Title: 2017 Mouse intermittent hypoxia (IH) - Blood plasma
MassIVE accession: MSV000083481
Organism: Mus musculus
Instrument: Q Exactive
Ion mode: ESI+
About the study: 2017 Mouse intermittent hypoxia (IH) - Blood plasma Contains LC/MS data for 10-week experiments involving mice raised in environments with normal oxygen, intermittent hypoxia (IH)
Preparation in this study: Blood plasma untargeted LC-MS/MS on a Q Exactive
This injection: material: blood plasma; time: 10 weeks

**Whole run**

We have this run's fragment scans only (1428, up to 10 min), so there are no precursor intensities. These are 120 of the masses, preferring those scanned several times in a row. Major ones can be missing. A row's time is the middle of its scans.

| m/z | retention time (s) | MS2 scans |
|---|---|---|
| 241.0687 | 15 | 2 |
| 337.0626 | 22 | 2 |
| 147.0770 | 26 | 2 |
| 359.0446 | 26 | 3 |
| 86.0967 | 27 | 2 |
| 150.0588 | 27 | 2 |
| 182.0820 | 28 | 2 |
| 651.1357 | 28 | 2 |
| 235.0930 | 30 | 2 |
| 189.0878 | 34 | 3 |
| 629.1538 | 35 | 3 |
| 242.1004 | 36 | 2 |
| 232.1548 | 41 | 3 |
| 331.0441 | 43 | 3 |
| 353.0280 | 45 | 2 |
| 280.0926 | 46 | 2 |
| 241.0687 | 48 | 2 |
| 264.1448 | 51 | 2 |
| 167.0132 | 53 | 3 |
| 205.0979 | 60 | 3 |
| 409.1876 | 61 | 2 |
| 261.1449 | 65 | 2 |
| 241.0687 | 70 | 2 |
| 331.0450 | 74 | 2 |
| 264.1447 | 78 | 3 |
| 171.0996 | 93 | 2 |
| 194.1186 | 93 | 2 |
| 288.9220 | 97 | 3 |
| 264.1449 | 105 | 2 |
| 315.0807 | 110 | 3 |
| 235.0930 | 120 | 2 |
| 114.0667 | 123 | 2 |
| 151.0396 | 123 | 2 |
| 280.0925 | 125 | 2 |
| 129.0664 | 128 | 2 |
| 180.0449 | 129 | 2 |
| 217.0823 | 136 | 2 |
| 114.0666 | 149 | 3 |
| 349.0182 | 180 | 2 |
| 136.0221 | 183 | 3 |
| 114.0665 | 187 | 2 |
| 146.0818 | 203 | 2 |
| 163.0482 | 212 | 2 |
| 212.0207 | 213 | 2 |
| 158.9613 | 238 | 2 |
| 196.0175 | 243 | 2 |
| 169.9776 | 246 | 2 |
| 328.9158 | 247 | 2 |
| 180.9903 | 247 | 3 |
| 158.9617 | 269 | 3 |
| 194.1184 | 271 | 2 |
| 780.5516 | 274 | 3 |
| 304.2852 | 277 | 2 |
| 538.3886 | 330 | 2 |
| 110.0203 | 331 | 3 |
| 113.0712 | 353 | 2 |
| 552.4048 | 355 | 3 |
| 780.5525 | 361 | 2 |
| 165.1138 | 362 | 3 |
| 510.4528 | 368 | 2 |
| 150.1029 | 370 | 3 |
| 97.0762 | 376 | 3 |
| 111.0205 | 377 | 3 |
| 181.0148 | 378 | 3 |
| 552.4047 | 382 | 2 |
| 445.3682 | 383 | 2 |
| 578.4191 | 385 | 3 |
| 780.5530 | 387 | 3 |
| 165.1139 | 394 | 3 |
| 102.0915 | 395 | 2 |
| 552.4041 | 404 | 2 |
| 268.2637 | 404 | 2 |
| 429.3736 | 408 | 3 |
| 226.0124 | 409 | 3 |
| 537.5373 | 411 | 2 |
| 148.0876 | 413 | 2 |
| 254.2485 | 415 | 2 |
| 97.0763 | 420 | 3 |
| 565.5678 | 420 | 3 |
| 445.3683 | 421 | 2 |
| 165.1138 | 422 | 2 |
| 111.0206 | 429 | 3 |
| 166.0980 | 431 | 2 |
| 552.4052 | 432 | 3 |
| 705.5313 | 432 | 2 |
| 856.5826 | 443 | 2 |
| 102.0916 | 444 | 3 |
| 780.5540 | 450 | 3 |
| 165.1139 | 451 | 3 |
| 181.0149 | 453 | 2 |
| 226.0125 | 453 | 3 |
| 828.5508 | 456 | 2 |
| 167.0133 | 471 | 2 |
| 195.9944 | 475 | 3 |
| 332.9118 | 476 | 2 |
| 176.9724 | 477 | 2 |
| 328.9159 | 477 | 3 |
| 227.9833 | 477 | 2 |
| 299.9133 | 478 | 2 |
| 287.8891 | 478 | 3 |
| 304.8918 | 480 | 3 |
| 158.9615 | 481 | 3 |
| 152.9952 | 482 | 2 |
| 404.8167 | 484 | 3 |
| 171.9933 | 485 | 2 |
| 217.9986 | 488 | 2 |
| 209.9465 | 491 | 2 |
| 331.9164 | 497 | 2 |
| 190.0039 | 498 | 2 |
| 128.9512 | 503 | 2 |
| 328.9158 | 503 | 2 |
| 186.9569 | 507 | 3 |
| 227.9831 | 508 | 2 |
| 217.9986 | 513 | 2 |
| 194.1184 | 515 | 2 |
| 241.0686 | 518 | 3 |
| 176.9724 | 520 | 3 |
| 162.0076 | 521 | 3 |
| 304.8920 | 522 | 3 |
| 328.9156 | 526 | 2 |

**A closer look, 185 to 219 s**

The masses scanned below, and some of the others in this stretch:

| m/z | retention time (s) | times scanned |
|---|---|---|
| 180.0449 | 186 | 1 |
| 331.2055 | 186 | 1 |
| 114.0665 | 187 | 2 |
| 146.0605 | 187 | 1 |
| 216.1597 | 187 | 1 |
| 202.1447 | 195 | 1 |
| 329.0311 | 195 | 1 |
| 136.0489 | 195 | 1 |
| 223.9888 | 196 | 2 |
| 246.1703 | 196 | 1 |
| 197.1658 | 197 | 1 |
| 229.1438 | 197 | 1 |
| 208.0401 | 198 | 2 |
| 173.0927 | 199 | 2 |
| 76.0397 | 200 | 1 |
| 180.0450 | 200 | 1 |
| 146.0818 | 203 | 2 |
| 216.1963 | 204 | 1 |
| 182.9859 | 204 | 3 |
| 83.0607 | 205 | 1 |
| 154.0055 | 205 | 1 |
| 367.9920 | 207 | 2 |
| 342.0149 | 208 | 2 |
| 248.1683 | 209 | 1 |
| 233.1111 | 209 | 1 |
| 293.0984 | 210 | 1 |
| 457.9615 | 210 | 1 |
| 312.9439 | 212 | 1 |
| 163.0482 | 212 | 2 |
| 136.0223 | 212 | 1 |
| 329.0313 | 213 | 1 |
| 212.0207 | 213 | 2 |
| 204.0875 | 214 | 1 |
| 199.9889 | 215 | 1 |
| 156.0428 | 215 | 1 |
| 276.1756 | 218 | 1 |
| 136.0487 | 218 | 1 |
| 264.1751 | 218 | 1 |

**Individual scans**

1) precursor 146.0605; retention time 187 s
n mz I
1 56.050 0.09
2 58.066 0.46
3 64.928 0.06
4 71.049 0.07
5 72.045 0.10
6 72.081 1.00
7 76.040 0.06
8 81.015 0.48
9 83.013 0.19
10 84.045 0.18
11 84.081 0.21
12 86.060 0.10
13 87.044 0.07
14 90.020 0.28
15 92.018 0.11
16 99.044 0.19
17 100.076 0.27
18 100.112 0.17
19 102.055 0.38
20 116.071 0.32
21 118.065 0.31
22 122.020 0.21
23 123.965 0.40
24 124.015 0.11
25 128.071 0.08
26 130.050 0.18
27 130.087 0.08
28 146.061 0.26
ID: Tentative composition C9H8NO+. Much of the strong signal is not assigned to this ion.

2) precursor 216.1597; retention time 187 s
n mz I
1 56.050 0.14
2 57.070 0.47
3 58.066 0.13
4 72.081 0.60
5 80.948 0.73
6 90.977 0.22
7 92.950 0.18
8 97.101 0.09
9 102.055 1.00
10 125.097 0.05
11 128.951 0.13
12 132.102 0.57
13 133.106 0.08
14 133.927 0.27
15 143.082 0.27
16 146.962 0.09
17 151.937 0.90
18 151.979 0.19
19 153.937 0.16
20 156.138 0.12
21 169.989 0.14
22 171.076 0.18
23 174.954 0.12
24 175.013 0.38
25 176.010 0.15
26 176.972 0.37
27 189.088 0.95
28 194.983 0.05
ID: Likely formula C11H21NO3 ([M+H]+, ion C11H22NO3+). Much of the strong signal is not assigned to this ion.

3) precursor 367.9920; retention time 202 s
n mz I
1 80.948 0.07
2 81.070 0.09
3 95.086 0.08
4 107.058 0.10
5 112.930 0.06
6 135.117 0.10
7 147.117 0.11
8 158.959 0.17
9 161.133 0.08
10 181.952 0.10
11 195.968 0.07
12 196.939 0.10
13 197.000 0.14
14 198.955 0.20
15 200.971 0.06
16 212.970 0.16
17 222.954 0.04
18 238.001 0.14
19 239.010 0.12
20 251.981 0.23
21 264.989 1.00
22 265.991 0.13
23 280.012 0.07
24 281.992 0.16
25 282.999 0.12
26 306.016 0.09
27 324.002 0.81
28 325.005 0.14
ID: Likely iron adduct ion: FeC9H14NO11+.

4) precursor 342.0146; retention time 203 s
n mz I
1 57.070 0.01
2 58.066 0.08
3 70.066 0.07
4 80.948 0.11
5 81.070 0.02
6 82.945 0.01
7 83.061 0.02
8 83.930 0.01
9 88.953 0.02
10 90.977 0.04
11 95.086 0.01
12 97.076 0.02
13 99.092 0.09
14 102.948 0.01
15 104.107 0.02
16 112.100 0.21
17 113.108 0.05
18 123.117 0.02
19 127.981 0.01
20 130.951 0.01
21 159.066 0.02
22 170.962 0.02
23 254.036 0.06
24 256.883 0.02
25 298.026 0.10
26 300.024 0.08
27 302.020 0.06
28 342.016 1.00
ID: Neutral losses: CO2 to 298.026. Fragments with one fitting formula: 123.117 C9H15+, 113.108 C6H13N2+, 104.107 C5H14NO+, 99.092 C5H11N2+, 97.076 C5H9N2+, 95.086 C7H11+, 83.061 C4H7N2+, 81.070 C6H9+, 70.066 C4H8N+, 58.066 C3H8N+, 57.070 C4H9+. Commonly read as 70.066 (proline immonium), though other structures fit.

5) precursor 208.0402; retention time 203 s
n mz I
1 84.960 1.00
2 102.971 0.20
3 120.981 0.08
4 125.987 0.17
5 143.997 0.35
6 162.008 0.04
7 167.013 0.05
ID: Likely calcium adduct ion: CaC7H10N3O2+.

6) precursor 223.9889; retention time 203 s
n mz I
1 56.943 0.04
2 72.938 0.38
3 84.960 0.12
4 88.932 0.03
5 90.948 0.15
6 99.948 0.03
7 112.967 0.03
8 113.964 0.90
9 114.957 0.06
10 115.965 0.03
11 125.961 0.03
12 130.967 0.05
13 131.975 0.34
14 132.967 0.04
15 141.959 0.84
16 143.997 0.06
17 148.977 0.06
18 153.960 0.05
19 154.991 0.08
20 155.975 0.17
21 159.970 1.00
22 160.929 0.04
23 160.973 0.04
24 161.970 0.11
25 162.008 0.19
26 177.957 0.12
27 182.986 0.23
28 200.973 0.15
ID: Likely inorganic or metal-containing ion.

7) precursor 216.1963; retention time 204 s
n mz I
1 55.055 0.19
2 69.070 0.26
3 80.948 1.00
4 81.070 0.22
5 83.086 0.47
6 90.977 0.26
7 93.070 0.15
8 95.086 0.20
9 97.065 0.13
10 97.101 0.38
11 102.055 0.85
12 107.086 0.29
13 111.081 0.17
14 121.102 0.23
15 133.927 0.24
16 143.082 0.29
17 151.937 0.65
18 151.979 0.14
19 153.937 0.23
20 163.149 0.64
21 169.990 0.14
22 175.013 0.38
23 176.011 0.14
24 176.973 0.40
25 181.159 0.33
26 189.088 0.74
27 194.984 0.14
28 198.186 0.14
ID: Ion formula C12H26NO2+; adduct and structure open. Much of the strong signal is not assigned to this ion.

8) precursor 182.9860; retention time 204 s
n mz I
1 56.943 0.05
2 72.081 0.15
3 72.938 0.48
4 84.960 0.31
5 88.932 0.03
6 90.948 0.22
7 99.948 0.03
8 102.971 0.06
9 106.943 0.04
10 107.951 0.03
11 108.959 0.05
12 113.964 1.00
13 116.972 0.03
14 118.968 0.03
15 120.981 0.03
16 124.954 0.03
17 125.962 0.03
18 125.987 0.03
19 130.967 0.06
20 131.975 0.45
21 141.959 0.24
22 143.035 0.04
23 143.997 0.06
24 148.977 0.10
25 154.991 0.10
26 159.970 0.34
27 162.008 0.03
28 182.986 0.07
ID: Likely inorganic or metal-containing ion.

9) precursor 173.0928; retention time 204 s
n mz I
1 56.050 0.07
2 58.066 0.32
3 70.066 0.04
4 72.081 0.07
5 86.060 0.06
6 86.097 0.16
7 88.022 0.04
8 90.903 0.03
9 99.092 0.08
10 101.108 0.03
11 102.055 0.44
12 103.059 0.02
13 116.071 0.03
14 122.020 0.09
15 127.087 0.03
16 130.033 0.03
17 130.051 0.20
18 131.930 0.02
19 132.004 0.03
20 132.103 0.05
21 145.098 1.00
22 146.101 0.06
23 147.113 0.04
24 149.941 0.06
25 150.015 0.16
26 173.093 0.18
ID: Tentative composition C7H13N2O3+. Likely class: Carboxylic acids and derivatives.
Peak formulas, by exact mass: 173.093: C7H13N2O3+ (precursor); 145.098: C6H13N2O2+ loss of CO; 130.051: C5H8NO3+ loss of C2H5N; 102.055: C4H8NO2+ loss of C3H5NO; 99.092: C5H11N2+ loss of C2H2O3; 86.097: C5H12N+ loss of C2HNO3; 86.060: C4H8NO+ loss of C3H5NO2; 72.081: C4H10N+ loss of C3H3NO3; 70.066: C4H8N+ loss of C3H5NO3; 58.066: C3H8N+ loss of C4H5NO3; 56.050: C3H6N+ loss of C4H7NO3

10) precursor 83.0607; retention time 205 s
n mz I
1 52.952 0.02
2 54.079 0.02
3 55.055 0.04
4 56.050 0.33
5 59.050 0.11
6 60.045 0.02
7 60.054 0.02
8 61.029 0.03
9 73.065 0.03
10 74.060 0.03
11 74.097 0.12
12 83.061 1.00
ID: [M+H]+ of C4H6N2; best candidate, uncertain: Fomepizole, Cc1cn[nH]c1. Likely class: Azoles.
Peak formulas, by exact mass: 83.061: C4H7N2+ (precursor); 56.050: C3H6N+ loss of HCN
Ranked candidates for C4H6N2 [M+H]+: Fomepizole, Cc1cn[nH]c1, p=0.62; 4-methylimidazole, Cc1cnc[nH]1, p=0.06; other, p=0.32

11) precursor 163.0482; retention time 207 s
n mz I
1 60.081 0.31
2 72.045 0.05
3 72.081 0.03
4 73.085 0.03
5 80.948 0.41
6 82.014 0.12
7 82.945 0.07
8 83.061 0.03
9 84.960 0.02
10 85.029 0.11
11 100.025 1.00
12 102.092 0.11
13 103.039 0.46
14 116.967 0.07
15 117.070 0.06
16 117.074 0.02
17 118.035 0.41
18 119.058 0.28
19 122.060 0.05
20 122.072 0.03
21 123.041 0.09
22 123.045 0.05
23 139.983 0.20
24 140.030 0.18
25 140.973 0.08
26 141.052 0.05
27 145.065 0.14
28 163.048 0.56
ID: Tentative composition C6H8N2NaO2+.
Peak formulas, by exact mass: 163.048: C6H8N2NaO2+ (precursor); 119.058: C5H8N2Na+ loss of CO2; 85.029: C4H5O2+ loss of C2H3N2Na; 72.045: C3H6NO+ loss of C3H2NNaO

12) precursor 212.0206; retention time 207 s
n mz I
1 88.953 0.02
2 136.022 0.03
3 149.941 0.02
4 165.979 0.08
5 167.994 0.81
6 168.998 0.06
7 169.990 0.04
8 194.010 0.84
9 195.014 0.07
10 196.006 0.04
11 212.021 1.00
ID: Likely 2-(1,3-benzothiazol-2-ylsulfanyl)ethanol, OCCSc1nc2ccccc2s1 (C9H9NOS2, [M+H]+). Likely class: Benzothiazoles.
Peak formulas, by exact mass: 212.021: C9H10NOS2+ (precursor); 194.010: C9H8NS2+ loss of H2O; 167.994: C7H6NS2+ loss of C2H4O; 165.979: C7H4NS2+ loss of C2H6O
Ranked candidates for C9H9NOS2 [M+H]+: 2-(1,3-benzothiazol-2-ylsulfanyl)ethanol, OCCSc1nc2ccccc2s1, p=0.79; other, p=0.21

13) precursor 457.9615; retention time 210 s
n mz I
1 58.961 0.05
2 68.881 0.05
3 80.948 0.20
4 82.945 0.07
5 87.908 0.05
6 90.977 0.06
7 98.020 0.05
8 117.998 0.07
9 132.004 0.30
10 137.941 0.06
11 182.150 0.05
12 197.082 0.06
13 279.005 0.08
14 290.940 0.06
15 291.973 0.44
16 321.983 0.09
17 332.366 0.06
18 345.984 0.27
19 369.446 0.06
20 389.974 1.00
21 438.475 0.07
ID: Likely inorganic or metal-containing ion.

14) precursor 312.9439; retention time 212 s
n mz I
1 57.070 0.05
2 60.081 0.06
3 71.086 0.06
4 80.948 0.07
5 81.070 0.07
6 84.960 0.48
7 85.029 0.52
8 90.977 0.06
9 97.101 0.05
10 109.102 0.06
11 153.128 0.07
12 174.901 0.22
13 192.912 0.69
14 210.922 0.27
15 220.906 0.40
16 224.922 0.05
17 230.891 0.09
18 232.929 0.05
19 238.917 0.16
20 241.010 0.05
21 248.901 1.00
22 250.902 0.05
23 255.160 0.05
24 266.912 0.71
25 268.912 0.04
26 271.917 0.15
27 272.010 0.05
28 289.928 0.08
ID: Likely inorganic or metal-containing ion.

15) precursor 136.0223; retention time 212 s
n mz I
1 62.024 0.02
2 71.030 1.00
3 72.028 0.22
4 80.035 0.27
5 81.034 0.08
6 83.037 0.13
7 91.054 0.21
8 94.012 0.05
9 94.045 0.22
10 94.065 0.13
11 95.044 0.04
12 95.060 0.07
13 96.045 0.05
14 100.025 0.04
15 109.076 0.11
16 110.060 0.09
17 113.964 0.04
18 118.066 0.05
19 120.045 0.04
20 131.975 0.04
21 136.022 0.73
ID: Tentative composition C7H6NS+. This spectrum alone may not be enough to confirm it. Much of the strong signal is not assigned to this ion.

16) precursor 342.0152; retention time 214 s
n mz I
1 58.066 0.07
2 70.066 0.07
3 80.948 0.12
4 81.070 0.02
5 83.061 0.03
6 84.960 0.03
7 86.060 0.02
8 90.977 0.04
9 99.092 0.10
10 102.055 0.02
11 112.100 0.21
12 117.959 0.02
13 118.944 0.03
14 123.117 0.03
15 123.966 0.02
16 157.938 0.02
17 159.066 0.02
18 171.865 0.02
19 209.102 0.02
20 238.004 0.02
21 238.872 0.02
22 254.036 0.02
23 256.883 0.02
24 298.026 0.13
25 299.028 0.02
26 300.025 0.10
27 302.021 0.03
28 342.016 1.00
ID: Neutral losses: CO2 to 298.026. Fragments with one fitting formula: 123.117 C9H15+, 102.055 C4H8NO2+, 99.092 C5H11N2+, 86.060 C4H8NO+, 83.061 C4H7N2+, 81.070 C6H9+, 70.066 C4H8N+, 58.066 C3H8N+. Commonly read as 70.066 (proline immonium), though other structures fit.

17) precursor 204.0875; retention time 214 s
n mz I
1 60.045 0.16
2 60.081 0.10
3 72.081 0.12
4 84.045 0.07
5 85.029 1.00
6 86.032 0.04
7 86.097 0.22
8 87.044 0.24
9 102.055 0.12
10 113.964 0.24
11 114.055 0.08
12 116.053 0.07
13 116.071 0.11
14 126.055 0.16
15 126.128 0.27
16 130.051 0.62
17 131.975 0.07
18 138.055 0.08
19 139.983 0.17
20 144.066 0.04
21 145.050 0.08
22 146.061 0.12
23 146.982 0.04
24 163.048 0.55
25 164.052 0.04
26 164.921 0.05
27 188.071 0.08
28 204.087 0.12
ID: Tentative composition C8H14NO5+.
Peak formulas, by exact mass: 204.087: C8H14NO5+ (precursor); 145.050: C6H9O4+ loss of C2H5NO; 138.055: C7H8NO2+; 130.051: C5H8NO3+ loss of C3H6O2; 126.055: C6H8NO2+ loss of C2H6O3; 116.071: C5H10NO2+ loss of C3H4O3; 114.055: C5H8NO2+ loss of C3H6O3; 102.055: C4H8NO2+ loss of C4H6O3; 87.044: C4H7O2+ loss of C4H7NO3; 86.097: C5H12N+ loss of C3H2O5; 85.029: C4H5O2+ loss of C4H9NO3; 84.045: C4H6NO+ loss of C4H8O4; 72.081: C4H10N+ loss of C4H4O5; 60.081: C3H10N+ loss of C5H4O5; 60.045: C2H6NO+ loss of C6H8O4

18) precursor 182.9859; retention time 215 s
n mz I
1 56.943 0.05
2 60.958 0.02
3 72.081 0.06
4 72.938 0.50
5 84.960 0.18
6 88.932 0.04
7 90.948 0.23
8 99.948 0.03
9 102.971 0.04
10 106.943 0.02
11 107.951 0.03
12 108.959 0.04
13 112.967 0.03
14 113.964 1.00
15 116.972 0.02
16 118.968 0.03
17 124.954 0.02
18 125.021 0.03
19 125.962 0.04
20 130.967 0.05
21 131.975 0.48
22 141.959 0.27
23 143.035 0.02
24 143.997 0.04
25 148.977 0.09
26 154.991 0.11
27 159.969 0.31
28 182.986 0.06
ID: Likely inorganic or metal-containing ion.

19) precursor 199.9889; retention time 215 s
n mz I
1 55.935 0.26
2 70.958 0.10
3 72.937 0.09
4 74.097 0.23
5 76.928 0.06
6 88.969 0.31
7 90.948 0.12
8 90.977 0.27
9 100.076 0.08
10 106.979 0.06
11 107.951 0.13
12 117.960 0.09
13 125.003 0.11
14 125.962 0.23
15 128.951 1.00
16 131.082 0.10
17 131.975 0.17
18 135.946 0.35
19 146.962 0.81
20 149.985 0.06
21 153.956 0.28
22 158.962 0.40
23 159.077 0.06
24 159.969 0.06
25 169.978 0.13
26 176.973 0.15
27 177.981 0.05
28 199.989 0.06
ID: Likely inorganic or metal-containing ion.

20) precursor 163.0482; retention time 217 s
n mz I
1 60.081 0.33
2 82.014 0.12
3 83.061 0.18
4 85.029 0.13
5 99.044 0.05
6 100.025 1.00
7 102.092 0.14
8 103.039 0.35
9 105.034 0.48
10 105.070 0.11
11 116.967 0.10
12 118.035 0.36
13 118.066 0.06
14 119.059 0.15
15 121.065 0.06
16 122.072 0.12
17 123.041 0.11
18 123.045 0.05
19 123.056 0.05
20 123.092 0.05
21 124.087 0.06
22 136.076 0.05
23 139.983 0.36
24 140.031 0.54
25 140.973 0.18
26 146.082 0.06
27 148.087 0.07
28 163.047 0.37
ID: Tentative composition C6H8N2NaO2+. This scan alone may not settle the call.

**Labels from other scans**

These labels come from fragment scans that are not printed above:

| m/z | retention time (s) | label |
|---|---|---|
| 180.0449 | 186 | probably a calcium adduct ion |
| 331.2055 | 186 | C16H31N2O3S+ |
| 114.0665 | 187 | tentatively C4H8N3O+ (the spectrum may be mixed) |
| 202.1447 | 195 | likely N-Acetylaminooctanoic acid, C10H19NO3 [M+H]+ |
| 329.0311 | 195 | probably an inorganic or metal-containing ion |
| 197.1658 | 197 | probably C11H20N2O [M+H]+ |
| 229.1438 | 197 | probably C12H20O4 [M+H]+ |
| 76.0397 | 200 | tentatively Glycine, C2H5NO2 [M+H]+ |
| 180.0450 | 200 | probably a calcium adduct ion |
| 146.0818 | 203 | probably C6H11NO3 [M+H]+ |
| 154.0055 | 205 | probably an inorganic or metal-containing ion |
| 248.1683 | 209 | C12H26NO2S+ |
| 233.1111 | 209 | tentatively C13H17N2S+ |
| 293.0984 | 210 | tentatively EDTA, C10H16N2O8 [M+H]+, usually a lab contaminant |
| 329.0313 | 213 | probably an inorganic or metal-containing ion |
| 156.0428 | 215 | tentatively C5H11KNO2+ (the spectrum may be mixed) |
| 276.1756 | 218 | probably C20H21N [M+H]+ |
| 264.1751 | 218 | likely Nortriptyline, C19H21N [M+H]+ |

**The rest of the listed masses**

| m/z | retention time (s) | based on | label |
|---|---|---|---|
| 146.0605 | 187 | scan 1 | tentatively C9H8NO+ (the spectrum may be mixed) |
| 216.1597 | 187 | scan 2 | probably C11H21NO3 [M+H]+ (the spectrum may be mixed) |
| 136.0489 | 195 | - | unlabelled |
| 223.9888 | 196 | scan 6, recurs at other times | probably an inorganic or metal-containing ion (perhaps background, or a peak's tail) |
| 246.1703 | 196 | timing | probably [M+NH4]+ of the molecule that gives 229.1438 (C12H20O4) |
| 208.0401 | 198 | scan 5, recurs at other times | probably a calcium adduct ion (perhaps background, or a peak's tail) |
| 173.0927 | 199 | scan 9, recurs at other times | tentatively C7H13N2O3+ (perhaps background, or a peak's tail) |
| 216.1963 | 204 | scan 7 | probably C12H26NO2+ (the spectrum may be mixed) |
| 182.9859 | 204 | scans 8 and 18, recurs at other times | probably an inorganic or metal-containing ion (perhaps background, or a peak's tail) |
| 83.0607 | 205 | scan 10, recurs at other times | tentatively Fomepizole, C4H6N2 [M+H]+ (perhaps background, or a peak's tail) |
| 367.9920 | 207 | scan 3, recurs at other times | probably an iron adduct ion (perhaps background, or a peak's tail) |
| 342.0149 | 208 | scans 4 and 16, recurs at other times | unlabelled (perhaps background, or a peak's tail) |
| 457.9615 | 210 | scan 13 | probably an inorganic or metal-containing ion |
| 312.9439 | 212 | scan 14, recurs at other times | probably an inorganic or metal-containing ion (perhaps background, or a peak's tail) |
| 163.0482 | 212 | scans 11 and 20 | tentatively C6H8N2NaO2+ |
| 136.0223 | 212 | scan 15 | tentatively C7H6NS+ (the spectrum may be mixed) |
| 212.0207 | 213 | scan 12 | likely 2-(1,3-benzothiazol-2-ylsulfanyl)ethanol, C9H9NOS2 [M+H]+, usually a lab contaminant |
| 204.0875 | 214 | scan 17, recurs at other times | tentatively C8H14NO5+ (perhaps background, or a peak's tail) |
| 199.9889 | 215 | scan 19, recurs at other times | probably an inorganic or metal-containing ion (perhaps background, or a peak's tail) |
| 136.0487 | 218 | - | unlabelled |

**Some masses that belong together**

- At 197 s, 2 masses probably come from one molecule, C12H20O4: 229.1438 [M+H]+ and 246.1703 [M+NH4]+.